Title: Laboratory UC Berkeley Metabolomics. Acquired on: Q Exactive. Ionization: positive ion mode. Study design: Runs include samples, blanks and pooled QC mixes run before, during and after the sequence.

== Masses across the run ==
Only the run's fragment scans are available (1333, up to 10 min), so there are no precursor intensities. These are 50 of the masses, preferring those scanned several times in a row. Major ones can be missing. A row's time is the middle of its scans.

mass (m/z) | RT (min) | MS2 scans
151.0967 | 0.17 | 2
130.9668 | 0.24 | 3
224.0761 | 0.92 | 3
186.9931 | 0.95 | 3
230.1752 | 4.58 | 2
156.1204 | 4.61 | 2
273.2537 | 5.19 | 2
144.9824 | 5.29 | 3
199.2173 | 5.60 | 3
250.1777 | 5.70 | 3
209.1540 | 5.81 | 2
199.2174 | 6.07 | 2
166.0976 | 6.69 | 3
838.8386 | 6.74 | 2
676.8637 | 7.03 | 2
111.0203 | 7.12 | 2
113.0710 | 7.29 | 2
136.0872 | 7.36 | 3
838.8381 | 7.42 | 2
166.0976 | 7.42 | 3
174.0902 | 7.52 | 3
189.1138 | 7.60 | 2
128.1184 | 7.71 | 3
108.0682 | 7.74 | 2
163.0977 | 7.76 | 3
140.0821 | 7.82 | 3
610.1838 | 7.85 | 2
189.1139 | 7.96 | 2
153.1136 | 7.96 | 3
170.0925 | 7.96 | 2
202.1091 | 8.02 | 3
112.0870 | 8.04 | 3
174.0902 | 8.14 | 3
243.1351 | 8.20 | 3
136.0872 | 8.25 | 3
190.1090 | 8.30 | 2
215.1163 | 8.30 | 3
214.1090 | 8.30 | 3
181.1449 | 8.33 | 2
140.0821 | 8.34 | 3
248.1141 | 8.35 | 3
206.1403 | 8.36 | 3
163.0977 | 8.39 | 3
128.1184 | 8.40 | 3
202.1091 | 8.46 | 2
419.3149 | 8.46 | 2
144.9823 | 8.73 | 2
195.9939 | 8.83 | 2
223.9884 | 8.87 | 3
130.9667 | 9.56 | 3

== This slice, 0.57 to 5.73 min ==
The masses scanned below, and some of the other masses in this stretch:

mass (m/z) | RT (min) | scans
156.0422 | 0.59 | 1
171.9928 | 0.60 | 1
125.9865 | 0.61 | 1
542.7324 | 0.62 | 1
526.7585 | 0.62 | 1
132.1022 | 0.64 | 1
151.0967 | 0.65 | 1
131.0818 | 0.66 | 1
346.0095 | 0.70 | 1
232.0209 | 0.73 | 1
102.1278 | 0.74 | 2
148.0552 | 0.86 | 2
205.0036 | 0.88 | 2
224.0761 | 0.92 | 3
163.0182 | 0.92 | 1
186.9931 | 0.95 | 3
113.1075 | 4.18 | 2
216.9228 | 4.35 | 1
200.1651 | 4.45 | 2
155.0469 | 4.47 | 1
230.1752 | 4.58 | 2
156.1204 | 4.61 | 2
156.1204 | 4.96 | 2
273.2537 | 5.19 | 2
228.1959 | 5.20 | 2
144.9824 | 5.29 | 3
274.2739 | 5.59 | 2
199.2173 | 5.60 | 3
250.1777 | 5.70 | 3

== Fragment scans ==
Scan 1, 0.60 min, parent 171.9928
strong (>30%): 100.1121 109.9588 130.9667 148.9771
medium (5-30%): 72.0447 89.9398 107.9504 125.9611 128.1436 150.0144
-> Reads as inorganic or metal-containing ion.

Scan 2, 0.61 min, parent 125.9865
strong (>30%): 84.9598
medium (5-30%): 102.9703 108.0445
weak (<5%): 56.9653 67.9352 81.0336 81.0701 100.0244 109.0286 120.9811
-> Likely calcium adduct ion: CaC3H4NO2+.

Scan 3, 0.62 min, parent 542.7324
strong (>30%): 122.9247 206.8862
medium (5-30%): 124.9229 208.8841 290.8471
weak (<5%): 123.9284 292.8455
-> Reads as inorganic or metal-containing ion. This scan alone may not settle the call.

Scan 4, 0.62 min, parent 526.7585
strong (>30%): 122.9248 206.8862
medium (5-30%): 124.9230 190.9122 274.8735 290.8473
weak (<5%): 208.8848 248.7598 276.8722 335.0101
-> Reads as inorganic or metal-containing ion.

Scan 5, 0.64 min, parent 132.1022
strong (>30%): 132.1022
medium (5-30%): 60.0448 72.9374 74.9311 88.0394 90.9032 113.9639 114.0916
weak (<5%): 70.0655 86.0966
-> Ion C6H14NO2+, likely [M+H]+ of C6H13NO2; structure open.
Assigned peaks:
- 132.1022 C6H14NO2+ (precursor)
- 114.0916 C6H12NO+ (H2O lost)
- 88.0394 C3H6NO2+ (C3H8 lost)
- 86.0966 C5H12N+ (CH2O2 lost)
- 70.0655 C4H8N+ (C2H6O2 lost)
- 60.0448 C2H6NO+ (C4H8O lost)

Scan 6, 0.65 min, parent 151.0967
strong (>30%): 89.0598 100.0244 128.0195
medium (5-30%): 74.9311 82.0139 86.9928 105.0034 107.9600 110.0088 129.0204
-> Composition C6H15O4+; not identified further. Much of the strong signal is not assigned to this ion.

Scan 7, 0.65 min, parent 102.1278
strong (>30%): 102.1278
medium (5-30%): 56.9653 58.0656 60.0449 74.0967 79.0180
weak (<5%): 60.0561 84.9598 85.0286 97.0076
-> [M+H]+ of C6H15N; best candidate, uncertain: Triethylamine, CCN(CC)CC.

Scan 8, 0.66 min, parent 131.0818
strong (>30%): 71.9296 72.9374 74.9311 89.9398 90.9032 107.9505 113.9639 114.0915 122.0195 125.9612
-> Ion formula probably C5H11N2O2+. Possibly formed in the source. Much of the strong signal is not assigned to this ion.

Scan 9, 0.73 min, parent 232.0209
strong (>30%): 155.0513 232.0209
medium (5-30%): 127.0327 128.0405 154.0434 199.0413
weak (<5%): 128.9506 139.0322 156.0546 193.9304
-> Ion C7H10N3O2S2+; neutral C7H9N3O2S2, RDBE 5; structure open.
Assigned peaks:
- 232.0209 C7H10N3O2S2+ (precursor)
- 199.0413 C7H9N3O2S+•
- 155.0513 C6H9N3S+•
- 154.0434 C6H8N3S+ (CH2O2S lost)
- 139.0322 C6H7N2S+ (CH3NO2S lost)
- 127.0327 C5H7N2S+

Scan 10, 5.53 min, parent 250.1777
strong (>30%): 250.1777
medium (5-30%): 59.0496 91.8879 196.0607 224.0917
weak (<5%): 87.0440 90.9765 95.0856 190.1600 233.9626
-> Composition C13H25NNaO2+; not identified further. Another ion of the same compound would help confirm this.

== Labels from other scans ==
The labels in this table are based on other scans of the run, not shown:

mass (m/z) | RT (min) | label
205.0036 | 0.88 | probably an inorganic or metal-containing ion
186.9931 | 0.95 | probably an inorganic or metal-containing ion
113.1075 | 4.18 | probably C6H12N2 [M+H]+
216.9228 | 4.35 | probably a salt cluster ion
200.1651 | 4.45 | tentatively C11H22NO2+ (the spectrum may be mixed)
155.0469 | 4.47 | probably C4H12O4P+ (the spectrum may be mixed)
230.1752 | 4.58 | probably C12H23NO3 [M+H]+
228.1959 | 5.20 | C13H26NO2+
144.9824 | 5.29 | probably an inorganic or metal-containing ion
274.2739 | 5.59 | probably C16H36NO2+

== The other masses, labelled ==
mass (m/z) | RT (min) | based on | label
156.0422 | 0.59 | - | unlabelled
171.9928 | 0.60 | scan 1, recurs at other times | probably an inorganic or metal-containing ion (perhaps background, or a peak's tail)
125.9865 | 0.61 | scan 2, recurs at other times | probably a calcium adduct ion (perhaps background, or a peak's tail)
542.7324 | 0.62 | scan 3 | probably an inorganic or metal-containing ion
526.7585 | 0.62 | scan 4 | probably an inorganic or metal-containing ion
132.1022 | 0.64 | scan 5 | probably C6H13NO2 [M+H]+
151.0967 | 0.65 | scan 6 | probably C6H15O4+ (the spectrum may be mixed)
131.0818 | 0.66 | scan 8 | tentatively C5H11N2O2+ (the spectrum may be mixed)
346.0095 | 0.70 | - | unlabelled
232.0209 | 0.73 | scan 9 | C7H10N3O2S2+
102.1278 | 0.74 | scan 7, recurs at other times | tentatively Triethylamine, C6H15N [M+H]+, usually a lab contaminant (perhaps background, or a peak's tail)
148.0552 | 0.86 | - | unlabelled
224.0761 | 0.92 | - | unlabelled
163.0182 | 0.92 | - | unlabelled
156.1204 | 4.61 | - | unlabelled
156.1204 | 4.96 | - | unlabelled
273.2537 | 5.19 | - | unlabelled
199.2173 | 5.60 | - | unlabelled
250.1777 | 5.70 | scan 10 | probably C13H25NNaO2+